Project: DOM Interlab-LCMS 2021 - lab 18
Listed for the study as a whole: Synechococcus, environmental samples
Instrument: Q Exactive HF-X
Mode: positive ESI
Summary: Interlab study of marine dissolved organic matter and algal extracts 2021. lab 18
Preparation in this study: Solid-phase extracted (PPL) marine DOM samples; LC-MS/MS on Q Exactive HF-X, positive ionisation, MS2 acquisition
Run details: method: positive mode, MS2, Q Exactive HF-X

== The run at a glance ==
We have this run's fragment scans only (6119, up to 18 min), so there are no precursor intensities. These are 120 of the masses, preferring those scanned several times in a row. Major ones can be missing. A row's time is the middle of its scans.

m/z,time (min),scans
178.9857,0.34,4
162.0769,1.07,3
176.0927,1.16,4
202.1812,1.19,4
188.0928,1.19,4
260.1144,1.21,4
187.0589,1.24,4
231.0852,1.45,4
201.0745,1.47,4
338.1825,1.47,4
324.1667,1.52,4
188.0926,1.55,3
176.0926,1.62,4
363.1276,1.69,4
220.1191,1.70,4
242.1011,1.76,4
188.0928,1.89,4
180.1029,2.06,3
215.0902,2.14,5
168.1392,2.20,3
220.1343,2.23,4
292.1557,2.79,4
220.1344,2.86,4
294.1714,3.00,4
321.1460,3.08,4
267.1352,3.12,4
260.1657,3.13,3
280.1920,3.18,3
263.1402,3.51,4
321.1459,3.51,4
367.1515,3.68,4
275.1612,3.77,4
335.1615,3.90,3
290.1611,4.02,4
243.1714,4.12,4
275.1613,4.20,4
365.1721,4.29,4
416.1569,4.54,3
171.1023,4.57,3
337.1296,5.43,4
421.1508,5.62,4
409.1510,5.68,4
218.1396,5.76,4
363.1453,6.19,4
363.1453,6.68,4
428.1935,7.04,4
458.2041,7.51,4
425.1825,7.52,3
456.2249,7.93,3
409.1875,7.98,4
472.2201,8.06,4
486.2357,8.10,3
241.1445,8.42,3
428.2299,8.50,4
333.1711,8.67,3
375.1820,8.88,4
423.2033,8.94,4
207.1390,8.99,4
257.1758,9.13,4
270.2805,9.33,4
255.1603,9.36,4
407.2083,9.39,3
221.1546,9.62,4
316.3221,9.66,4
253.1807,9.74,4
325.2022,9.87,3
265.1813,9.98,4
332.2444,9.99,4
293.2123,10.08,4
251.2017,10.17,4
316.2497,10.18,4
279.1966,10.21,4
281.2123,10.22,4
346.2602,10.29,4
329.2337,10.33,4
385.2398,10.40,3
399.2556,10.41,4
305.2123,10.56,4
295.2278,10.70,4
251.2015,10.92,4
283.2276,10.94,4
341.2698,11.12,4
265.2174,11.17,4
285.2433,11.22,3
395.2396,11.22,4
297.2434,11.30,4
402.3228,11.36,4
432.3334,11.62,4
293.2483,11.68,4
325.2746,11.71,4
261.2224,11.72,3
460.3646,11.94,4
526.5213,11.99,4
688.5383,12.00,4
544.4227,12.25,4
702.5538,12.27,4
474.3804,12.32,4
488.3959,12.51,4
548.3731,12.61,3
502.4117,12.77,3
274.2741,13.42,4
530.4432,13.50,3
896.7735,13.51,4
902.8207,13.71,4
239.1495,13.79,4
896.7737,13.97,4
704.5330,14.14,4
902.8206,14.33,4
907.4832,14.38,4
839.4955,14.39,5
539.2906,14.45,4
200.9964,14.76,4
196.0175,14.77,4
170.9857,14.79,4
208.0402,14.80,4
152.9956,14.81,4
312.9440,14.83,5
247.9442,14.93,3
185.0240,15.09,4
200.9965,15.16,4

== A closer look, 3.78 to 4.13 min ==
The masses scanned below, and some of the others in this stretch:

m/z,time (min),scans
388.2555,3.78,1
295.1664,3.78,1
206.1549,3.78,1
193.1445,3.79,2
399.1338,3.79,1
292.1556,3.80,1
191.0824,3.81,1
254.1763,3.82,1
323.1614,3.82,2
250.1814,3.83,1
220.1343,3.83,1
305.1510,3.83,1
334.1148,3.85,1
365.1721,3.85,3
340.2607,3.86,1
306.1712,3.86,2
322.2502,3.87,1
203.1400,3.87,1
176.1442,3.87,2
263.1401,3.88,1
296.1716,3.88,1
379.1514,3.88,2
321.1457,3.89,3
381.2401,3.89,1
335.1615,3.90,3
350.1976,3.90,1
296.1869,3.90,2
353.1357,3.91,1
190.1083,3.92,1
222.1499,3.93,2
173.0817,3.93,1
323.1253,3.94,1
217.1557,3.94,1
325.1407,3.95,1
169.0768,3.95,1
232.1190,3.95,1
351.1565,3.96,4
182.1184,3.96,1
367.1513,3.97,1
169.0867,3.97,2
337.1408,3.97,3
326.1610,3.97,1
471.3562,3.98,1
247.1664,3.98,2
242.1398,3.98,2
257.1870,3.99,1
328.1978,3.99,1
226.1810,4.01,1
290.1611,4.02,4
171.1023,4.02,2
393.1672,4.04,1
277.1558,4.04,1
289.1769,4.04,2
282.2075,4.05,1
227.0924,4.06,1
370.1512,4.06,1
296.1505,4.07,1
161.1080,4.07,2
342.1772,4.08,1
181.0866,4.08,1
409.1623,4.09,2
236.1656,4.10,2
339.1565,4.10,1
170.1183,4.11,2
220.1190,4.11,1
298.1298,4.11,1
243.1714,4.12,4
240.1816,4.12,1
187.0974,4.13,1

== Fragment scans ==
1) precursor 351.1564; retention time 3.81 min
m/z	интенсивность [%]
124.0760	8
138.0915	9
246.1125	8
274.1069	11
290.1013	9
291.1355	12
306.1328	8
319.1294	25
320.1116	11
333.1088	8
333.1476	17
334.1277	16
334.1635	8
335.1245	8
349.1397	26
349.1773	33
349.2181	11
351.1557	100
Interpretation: Best ion formula, uncertain: C17H23N2O6+.
Peak assignments:
- 351.1557 C17H23N2O6+ precursor
- 335.1245 C16H19N2O6+
- 334.1277 C17H20NO6+
- 319.1294 C16H19N2O5+
- 306.1328 C16H20NO5+
- 291.1355 C15H19N2O4+
- 274.1069 C15H16NO4+
- 246.1125 C14H16NO3+
- 138.0915 C8H12NO+
- 124.0760 C7H10NO+

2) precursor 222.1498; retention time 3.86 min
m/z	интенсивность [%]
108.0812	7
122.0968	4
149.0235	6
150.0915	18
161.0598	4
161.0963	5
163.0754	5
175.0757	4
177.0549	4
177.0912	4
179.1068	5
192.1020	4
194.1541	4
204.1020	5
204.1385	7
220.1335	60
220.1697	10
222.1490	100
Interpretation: Composition C13H20NO2+; not identified further.

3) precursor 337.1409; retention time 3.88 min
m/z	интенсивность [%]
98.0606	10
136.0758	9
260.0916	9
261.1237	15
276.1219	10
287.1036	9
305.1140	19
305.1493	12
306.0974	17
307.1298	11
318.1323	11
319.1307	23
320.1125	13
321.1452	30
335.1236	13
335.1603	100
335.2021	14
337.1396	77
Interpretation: Best ion formula, uncertain: C16H21N2O6+.

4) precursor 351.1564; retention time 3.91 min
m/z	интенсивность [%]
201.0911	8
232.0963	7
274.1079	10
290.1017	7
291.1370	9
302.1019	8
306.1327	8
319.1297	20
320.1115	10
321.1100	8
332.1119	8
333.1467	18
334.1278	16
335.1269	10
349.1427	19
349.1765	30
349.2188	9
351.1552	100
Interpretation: Best ion formula, uncertain: C17H23N2O6+.
Peak assignments:
- 351.1552 C17H23N2O6+ precursor
- 334.1278 C17H20NO6+
- 333.1467 C17H21N2O5+
- 321.1100 C15H17N2O6+
- 319.1297 C16H19N2O5+
- 306.1327 C16H20NO5+
- 302.1019 C16H16NO5+
- 290.1017 C15H16NO5+
- 274.1079 C15H16NO4+
- 232.0963 C13H14NO3+
- 201.0911 C13H13O2+

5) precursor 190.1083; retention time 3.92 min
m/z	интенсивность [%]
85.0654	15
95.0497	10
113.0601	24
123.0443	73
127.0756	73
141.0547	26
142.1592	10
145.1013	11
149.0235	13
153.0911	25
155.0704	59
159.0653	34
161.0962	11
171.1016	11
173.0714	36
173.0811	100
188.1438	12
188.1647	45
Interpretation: Likely formula C8H12O4 ([M+NH4]+, ion C8H16NO4+).
Chance of each structure for C8H12O4 [M+NH4]+:
- 0.12 methyl 5,5-dimethyl-2-oxooxolane-3-carboxylate, COC(=O)C1CC(C)(C)OC1=O
- 0.03 methyl (2R,3R)-2,3-dimethyl-5-oxooxolane-2-carboxylate, COC(=O)C1(C)OC(=O)CC1C
- 0.85 something else
Peak assignments:
- 173.0811 C8H13O4+
- 159.0653 C7H11O4+
- 155.0704 C8H11O3+
- 141.0547 C7H9O3+
- 127.0756 C7H11O2+
- 123.0443 C7H7O2+
- 113.0601 C6H9O2+
- 95.0497 C6H7O+
- 85.0654 C5H9O+

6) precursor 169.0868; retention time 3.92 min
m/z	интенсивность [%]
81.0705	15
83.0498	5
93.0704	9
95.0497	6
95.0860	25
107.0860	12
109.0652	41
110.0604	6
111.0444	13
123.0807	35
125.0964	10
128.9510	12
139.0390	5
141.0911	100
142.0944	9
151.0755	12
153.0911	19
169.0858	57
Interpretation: Composition C9H13O3+; not identified further.
Peak assignments:
- 169.0858 C9H13O3+ precursor
- 151.0755 C9H11O2+
- 141.0911 C8H13O2+
- 139.0390 C7H7O3+
- 125.0964 C8H13O+
- 123.0807 C8H11O+
- 111.0444 C6H7O2+
- 109.0652 C7H9O+
- 107.0860 C8H11+
- 95.0860 C7H11+
- 95.0497 C6H7O+
- 93.0704 C7H9+
- 83.0498 C5H7O+
- 81.0705 C6H9+

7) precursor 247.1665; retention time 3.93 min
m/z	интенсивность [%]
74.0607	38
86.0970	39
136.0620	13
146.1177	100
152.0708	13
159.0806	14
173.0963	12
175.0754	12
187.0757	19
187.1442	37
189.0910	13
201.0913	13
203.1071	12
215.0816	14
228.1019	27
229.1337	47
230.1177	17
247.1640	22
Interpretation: Likely formula C11H22N2O4 ([M+H]+, ion C11H23N2O4+).

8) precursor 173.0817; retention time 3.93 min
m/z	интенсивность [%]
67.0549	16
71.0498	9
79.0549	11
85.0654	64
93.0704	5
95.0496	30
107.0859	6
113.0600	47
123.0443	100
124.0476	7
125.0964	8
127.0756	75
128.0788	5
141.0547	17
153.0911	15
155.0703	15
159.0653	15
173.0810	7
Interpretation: Composition C8H13O4+; not identified further.
Peak assignments:
- 173.0810 C8H13O4+ precursor
- 159.0653 C7H11O4+
- 155.0703 C8H11O3+
- 141.0547 C7H9O3+
- 127.0756 C7H11O2+
- 123.0443 C7H7O2+
- 113.0600 C6H9O2+
- 95.0496 C6H7O+
- 93.0704 C7H9+
- 85.0654 C5H9O+
- 79.0549 C6H7+
- 71.0498 C4H7O+
- 67.0549 C5H7+

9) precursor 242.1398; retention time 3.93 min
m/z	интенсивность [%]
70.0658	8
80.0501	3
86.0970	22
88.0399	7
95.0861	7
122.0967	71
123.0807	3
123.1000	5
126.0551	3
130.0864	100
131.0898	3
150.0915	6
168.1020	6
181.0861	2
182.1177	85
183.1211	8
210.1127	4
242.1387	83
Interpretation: Composition C12H20NO4+; not identified further. Class: Carboxylic acids and derivatives.
Peak assignments:
- 242.1387 C12H20NO4+ precursor
- 210.1127 C11H16NO3+
- 182.1177 C10H16NO2+
- 168.1020 C9H14NO2+
- 150.0915 C9H12NO+
- 130.0864 C6H12NO2+
- 122.0967 C8H12N+
- 95.0861 C7H11+
- 88.0399 C3H6NO2+
- 86.0970 C5H12N+
- 70.0658 C4H8N+

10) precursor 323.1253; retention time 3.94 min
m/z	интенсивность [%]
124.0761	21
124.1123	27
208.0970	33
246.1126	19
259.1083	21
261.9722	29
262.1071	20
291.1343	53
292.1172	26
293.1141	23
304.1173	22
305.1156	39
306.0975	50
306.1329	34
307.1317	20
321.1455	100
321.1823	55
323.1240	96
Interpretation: Precursor loses NH3 to 306.0975, H2O to 305.1156, CH2O to 293.1141, CH2O2 + H2O to 259.1083. By mass alone: 124.1123 C8H14N+.

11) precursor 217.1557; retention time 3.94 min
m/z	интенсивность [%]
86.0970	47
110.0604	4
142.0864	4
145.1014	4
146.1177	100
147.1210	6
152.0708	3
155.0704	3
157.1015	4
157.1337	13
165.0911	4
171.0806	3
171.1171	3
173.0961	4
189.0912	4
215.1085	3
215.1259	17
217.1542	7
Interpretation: Likely formula C10H20N2O3 ([M+H]+, ion C10H21N2O3+). Class: Carboxylic acids and derivatives. A better scan would help confirm this.
Peak assignments:
- 217.1542 C10H21N2O3+ precursor
- 157.1337 C8H17N2O+
- 146.1177 C7H16NO2+
- 142.0864 C7H12NO2+
- 110.0604 C6H8NO+
- 86.0970 C5H12N+

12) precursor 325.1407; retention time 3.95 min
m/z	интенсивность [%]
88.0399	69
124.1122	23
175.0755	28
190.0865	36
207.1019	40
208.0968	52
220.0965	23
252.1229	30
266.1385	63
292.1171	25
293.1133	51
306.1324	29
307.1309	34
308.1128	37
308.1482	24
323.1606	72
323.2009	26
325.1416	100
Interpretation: Best ion formula, uncertain: C15H21N2O6+. A better scan would help confirm this.
Chance of each structure for C15H17NO6 [M+NH4]+:
- 0.11 COC(=O)C1C(=O)C(C(=O)c2cc(C)no2)C(=O)CC1(C)C
- 0.06 CCC1(O)C(=O)OCc2c1cc1n(c2=O)CCC12OCCO2
- 0.04 COC(=O)C1=C(O)C(C(=O)c2cc(C)no2)C(=O)CC1(C)C
- 0.79 something else
Peak assignments:
- 325.1416 C15H21N2O6+ precursor
- 308.1128 C15H18NO6+
- 307.1309 C15H19N2O5+
- 293.1133 C14H17N2O5+
- 266.1385 C14H20NO4+
- 252.1229 C13H18NO4+
- 220.0965 C12H14NO3+
- 208.0968 C11H14NO3+
- 207.1019 C12H15O3+
- 190.0865 C11H12NO2+
- 175.0755 C11H11O2+
- 124.1122 C8H14N+
- 88.0399 C3H6NO2+

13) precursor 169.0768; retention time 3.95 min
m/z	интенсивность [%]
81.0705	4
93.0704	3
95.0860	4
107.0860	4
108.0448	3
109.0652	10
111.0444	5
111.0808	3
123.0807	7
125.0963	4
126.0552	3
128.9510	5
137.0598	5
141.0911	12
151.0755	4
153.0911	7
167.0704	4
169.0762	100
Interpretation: By mass alone: 107.0860 C8H11+, 95.0860 C7H11+, 93.0704 C7H9+, 81.0705 C6H9+.

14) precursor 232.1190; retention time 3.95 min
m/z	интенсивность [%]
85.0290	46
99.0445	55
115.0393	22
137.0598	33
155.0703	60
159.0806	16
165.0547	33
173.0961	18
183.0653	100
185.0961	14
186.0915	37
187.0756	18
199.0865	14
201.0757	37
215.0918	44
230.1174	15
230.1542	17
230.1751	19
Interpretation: Likely formula C10H14O5 ([M+NH4]+, ion C10H18NO5+).
Peak assignments:
- 215.0918 C10H15O5+
- 201.0757 C9H13O5+
- 183.0653 C9H11O4+
- 165.0547 C9H9O3+
- 155.0703 C8H11O3+
- 137.0598 C8H9O2+
- 115.0393 C5H7O3+
- 99.0445 C5H7O2+
- 85.0290 C4H5O2+

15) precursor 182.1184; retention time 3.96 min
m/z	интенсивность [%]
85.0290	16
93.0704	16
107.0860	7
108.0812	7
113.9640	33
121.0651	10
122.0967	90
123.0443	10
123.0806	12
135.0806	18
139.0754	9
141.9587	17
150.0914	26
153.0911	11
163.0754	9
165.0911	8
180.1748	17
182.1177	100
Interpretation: Likely formula C10H15NO2 ([M+H]+, ion C10H16NO2+).
Peak assignments:
- 182.1177 C10H16NO2+ precursor
- 165.0911 C10H13O2+
- 153.0911 C9H13O2+
- 150.0914 C9H12NO+
- 139.0754 C8H11O2+
- 135.0806 C9H11O+
- 123.0806 C8H11O+
- 123.0443 C7H7O2+
- 122.0967 C8H12N+
- 121.0651 C8H9O+
- 108.0812 C7H10N+
- 107.0860 C8H11+
- 93.0704 C7H9+
- 85.0290 C4H5O2+

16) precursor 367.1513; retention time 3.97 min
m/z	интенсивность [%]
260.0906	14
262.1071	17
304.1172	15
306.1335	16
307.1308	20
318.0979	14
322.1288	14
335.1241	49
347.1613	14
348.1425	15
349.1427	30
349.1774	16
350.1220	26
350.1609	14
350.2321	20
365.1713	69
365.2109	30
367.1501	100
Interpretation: Best ion formula, uncertain: C17H23N2O7+. The call may need more than this one scan.
Chance of each structure for C17H22N2O7 [M+H]+:
- 0.38 Tryptophan 2-C-mannoside, NC(Cc1c(C2OC(CO)C(O)C(O)C2O)[nH]c2ccccc12)C(=O)O
- 0.06 O=C(O)C1Cc2c([nH]c3ccccc23)C(C(O)C(O)C(O)C(O)CO)N1
- 0.04 1-beta-D-Glucopyranosyl-L-tryptophan, NC(Cc1cn(C2OC(CO)C(O)C(O)C2O)c2ccccc12)C(=O)O
- 0.52 something else
Peak assignments:
- 367.1501 C17H23N2O7+ precursor
- 335.1241 C16H19N2O6+
- 322.1288 C16H20NO6+
- 318.0979 C16H16NO6+
- 307.1308 C15H19N2O5+
- 306.1335 C16H20NO5+
- 304.1172 C16H18NO5+
- 262.1071 C14H16NO4+
- 260.0906 C11H16O7+•

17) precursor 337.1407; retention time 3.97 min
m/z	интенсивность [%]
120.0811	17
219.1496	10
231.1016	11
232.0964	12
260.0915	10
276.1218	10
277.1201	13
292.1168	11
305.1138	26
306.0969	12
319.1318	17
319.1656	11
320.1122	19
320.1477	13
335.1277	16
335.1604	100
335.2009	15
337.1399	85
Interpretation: Best ion formula, uncertain: C16H21N2O6+.

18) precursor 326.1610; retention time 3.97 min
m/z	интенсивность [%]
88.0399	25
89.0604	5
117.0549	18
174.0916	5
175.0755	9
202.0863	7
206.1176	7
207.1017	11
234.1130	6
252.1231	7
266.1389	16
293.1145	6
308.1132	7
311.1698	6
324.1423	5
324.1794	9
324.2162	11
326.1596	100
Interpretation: Likely formula C16H23NO6 ([M+H]+, ion C16H24NO6+). Class: Carboxylic acids and derivatives.
Peak assignments:
- 326.1596 C16H24NO6+ precursor
- 266.1389 C14H20NO4+
- 252.1231 C13H18NO4+
- 234.1130 C13H16NO3+
- 207.1017 C12H15O3+
- 206.1176 C12H16NO2+
- 175.0755 C11H11O2+
- 174.0916 C11H12NO+
- 117.0549 C5H9O3+
- 89.0604 C4H9O2+
- 88.0399 C3H6NO2+

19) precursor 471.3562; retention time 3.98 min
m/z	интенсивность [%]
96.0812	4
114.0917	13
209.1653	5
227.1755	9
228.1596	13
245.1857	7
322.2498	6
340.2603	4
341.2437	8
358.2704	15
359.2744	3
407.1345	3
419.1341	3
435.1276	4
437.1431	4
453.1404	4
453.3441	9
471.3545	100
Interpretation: Likely NCCCCCC(=O)NCCCCCC(=O)NCCCCCC(=O)NCCCCCC(=O)O (C24H46N4O5, [M+H]+).
Chance of each structure for C24H46N4O5 [M+H]+:
- 0.72 NCCCCCC(=O)NCCCCCC(=O)NCCCCCC(=O)NCCCCCC(=O)O
- 0.28 something else
Peak assignments:
- 471.3545 C24H47N4O5+ precursor
- 453.3441 C24H45N4O4+
- 358.2704 C18H36N3O4+ (piece *NCCCCCC(=O)NCCCCCC(=O)NCCCCCC(=O)O)
- 341.2437 C18H33N2O4+ (piece *CCCCCC(=O)NCCCCCC(=O)NCCCCCC(=O)O)
- 340.2603 C18H34N3O3+ (piece *C(=O)CCCCCNC(=O)CCCCCNC(=O)CCCCCN)
- 322.2498 C18H32N3O2+
- 245.1857 C12H25N2O3+ (piece *NCCCCCC(=O)NCCCCCC(=O)O)
- 228.1596 C12H22NO3+ (piece *CCCCCC(=O)NCCCCCC(=O)O)
- 227.1755 C12H23N2O2+ (piece *C(=O)CCCCCNC(=O)CCCCCN)
- 209.1653 C12H21N2O+
- 114.0917 C6H12NO+ (piece *C(=O)CCCCCN)
- 96.0812 C6H10N+

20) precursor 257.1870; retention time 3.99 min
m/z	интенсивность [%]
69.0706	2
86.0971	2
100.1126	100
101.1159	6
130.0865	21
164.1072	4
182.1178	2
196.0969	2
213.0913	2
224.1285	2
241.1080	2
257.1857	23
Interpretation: Likely formula C13H24N2O3 ([M+H]+, ion C13H25N2O3+). Class: Carboxylic acids and derivatives.
Peak assignments:
- 257.1857 C13H25N2O3+ precursor
- 130.0865 C6H12NO2+
- 100.1126 C6H14N+

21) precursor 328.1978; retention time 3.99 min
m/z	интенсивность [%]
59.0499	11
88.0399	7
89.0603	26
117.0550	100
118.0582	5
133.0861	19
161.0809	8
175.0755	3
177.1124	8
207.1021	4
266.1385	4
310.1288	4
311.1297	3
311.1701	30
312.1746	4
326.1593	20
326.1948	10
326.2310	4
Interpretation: Likely formula C13H26O8 ([M+NH4]+, ion C13H30NO8+).
Chance of each structure for C13H26O8 [M+NH4]+:
- 0.45 O=COCCOCCOCCOCCOCCOCCO
- 0.11 COC(=O)COCCOCCOCCOCCOCCO
- 0.44 something else
Peak assignments:
- 311.1701 C13H27O8+
- 177.1124 C8H17O4+
- 161.0809 C7H13O4+
- 133.0861 C6H13O3+
- 117.0550 C5H9O3+
- 89.0603 C4H9O2+
- 59.0499 C3H7O+

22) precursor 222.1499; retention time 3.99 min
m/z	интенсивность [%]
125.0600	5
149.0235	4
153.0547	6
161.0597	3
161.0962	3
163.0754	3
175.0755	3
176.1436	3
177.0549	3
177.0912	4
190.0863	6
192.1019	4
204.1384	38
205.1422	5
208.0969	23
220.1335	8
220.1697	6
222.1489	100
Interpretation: Composition C13H20NO2+; not identified further.

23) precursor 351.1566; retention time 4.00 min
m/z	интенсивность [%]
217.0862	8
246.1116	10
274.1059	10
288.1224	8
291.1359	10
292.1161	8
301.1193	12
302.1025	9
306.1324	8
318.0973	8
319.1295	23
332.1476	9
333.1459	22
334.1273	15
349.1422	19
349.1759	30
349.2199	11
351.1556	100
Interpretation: Best ion formula, uncertain: C17H23N2O6+.
Peak assignments:
- 351.1556 C17H23N2O6+ precursor
- 333.1459 C17H21N2O5+
- 319.1295 C16H19N2O5+
- 302.1025 C16H16NO5+
- 301.1193 C16H17N2O4+
- 291.1359 C15H19N2O4+
- 288.1224 C16H18NO4+
- 246.1116 C14H16NO3+
- 217.0862 C13H13O3+

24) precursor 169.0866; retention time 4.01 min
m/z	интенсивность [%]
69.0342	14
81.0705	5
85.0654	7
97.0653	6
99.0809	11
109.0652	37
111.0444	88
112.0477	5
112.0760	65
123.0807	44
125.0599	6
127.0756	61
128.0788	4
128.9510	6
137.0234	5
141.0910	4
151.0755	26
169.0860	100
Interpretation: Likely formula C9H12O3 ([M+H]+, ion C9H13O3+).
Chance of each structure for C9H12O3 [M+H]+:
- 0.04 2-methyl-2-(2-oxopropyl)cyclopentane-1,3-dione, CC(=O)CC1(C)C(=O)CCC1=O
- 0.04 2-(3-oxobutyl)cyclopentane-1,3-dione, CC(=O)CCC1C(=O)CCC1=O
- 0.03 2-acetyl-5-methylcyclohexane-1,3-dione, CC(=O)C1C(=O)CC(C)CC1=O
- 0.89 something else
Peak assignments:
- 169.0860 C9H13O3+ precursor
- 151.0755 C9H11O2+
- 141.0910 C8H13O2+
- 127.0756 C7H11O2+
- 125.0599 C7H9O2+
- 123.0807 C8H11O+
- 111.0444 C6H7O2+
- 109.0652 C7H9O+
- 99.0809 C6H11O+
- 97.0653 C6H9O+
- 85.0654 C5H9O+
- 81.0705 C6H9+
- 69.0342 C4H5O+

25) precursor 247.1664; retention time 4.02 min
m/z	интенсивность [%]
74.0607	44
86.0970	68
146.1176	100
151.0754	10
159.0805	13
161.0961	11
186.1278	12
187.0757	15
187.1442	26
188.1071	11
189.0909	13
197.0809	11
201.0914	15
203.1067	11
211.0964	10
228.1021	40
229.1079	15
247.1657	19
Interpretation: Likely formula C11H22N2O4 ([M+H]+, ion C11H23N2O4+). Class: Carboxylic acids and derivatives.
Peak assignments:
- 247.1657 C11H23N2O4+ precursor
- 187.1442 C9H19N2O2+
- 151.0754 C9H11O2+
- 146.1176 C7H16NO2+
- 86.0970 C5H12N+
- 74.0607 C3H8NO+

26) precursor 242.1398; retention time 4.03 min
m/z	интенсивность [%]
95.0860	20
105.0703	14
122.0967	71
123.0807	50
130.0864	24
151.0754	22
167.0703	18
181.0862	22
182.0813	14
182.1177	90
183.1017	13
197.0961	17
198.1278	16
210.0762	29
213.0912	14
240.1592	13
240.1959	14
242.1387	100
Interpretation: Best ion formula, uncertain: C12H20NO4+.
Peak assignments:
- 242.1387 C12H20NO4+ precursor
- 183.1017 C10H15O3+
- 182.1177 C10H16NO2+
- 182.0813 C9H12NO3+
- 181.0862 C10H13O3+
- 167.0703 C9H11O3+
- 151.0754 C9H11O2+
- 130.0864 C6H12NO2+
- 123.0807 C8H11O+
- 122.0967 C8H12N+
- 105.0703 C8H9+
- 95.0860 C7H11+

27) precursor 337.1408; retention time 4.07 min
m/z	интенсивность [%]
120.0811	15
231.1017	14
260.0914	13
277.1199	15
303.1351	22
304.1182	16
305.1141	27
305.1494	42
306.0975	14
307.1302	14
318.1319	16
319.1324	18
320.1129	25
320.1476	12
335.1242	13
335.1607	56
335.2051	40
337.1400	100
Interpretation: Best ion formula, uncertain: C16H21N2O6+.
Peak assignments:
- 337.1400 C16H21N2O6+ precursor
- 320.1129 C16H18NO6+
- 307.1302 C15H19N2O5+
- 306.0975 C15H16NO6+
- 305.1141 C15H17N2O5+
- 277.1199 C14H17N2O4+
- 260.0914 C14H14NO4+
- 231.1017 C14H15O3+
- 120.0811 C8H10N+

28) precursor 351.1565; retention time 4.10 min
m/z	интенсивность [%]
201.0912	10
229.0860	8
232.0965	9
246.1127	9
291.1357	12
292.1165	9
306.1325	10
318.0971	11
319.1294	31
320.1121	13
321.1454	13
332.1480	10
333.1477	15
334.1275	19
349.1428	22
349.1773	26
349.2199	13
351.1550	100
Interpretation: Best ion formula, uncertain: C17H23N2O6+.
Peak assignments:
- 351.1550 C17H23N2O6+ precursor
- 334.1275 C17H20NO6+
- 321.1454 C16H21N2O5+
- 320.1121 C16H18NO6+
- 319.1294 C16H19N2O5+
- 291.1357 C15H19N2O4+
- 246.1127 C14H16NO3+
- 232.0965 C13H14NO3+
- 229.0860 C14H13O3+
- 201.0912 C13H13O2+

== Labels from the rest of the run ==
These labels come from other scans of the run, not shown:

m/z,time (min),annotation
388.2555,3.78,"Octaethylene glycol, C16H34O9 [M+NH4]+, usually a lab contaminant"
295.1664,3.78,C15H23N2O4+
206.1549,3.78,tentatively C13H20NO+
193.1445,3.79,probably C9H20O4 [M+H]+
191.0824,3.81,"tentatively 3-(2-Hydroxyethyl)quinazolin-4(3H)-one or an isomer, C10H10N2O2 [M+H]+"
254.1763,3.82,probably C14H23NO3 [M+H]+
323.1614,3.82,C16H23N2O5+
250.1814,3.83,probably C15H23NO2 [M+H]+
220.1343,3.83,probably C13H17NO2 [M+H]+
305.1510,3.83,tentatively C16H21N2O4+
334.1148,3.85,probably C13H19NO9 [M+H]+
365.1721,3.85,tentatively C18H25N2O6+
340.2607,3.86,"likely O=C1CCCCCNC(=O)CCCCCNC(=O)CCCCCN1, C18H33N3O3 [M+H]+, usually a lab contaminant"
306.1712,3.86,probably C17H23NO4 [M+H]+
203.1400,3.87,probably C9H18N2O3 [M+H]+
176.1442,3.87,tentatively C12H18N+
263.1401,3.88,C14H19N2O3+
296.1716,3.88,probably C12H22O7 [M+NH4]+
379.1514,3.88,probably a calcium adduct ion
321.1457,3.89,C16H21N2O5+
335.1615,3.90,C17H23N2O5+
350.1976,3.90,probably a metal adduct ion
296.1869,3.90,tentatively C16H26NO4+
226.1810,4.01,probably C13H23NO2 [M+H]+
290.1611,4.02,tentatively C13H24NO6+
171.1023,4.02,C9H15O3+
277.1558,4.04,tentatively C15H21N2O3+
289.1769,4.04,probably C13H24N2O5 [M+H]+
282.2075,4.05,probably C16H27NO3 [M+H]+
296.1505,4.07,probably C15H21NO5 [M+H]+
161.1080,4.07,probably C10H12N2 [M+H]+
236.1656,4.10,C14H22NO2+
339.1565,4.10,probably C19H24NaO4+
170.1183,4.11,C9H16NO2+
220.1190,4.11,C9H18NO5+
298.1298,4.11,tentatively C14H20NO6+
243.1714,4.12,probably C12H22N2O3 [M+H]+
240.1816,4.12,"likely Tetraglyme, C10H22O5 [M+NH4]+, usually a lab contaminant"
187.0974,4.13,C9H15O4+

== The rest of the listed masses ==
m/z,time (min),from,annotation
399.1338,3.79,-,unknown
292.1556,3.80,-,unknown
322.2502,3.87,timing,"probably [M+H-H2O]+ of the molecule that gives 340.2607 (likely O=C1CCCCCNC(=O)CCCCCNC(=O)CCCCCN1), usually a lab contaminant"
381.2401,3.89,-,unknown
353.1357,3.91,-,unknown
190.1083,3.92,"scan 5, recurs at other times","probably C8H12O4 [M+NH4]+ (perhaps background, or a peak's tail)"
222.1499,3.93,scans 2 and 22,probably C13H20NO2+
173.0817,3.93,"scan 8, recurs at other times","C8H13O4+ (perhaps background, or a peak's tail)"
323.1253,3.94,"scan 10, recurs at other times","unknown (perhaps background, or a peak's tail)"
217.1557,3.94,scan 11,probably C10H20N2O3 [M+H]+
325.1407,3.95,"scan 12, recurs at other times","tentatively C15H21N2O6+ (perhaps background, or a peak's tail)"
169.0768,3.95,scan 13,unknown
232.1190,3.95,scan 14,probably C10H14O5 [M+NH4]+
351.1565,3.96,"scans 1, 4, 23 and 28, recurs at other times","tentatively C17H23N2O6+ (perhaps background, or a peak's tail)"
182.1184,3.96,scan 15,probably C10H15NO2 [M+H]+
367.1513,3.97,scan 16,tentatively C17H23N2O7+
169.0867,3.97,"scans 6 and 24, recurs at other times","probably C9H12O3 [M+H]+ (perhaps background, or a peak's tail)"
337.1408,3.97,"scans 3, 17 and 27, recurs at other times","tentatively C16H21N2O6+ (perhaps background, or a peak's tail)"
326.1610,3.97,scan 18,probably C16H23NO6 [M+H]+
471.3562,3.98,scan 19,"likely NCCCCCC(=O)NCCCCCC(=O)NCCCCCC(=O)NCCCCCC(=O)O, C24H46N4O5 [M+H]+, usually a lab contaminant"
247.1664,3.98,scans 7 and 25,probably C11H22N2O4 [M+H]+
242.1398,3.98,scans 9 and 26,C12H20NO4+
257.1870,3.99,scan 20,probably C13H24N2O3 [M+H]+
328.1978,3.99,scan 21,probably C13H26O8 [M+NH4]+
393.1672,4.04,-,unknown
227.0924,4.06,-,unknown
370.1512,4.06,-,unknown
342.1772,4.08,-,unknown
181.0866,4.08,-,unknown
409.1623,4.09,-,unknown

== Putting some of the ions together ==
- At 3.86 min, 2 masses probably come from one molecule, likely O=C1CCCCCNC(=O)CCCCCNC(=O)CCCCCN1 (C18H33N3O3), usually a lab contaminant: 340.2607 [M+H]+ and 322.2502 [M+H-H2O]+.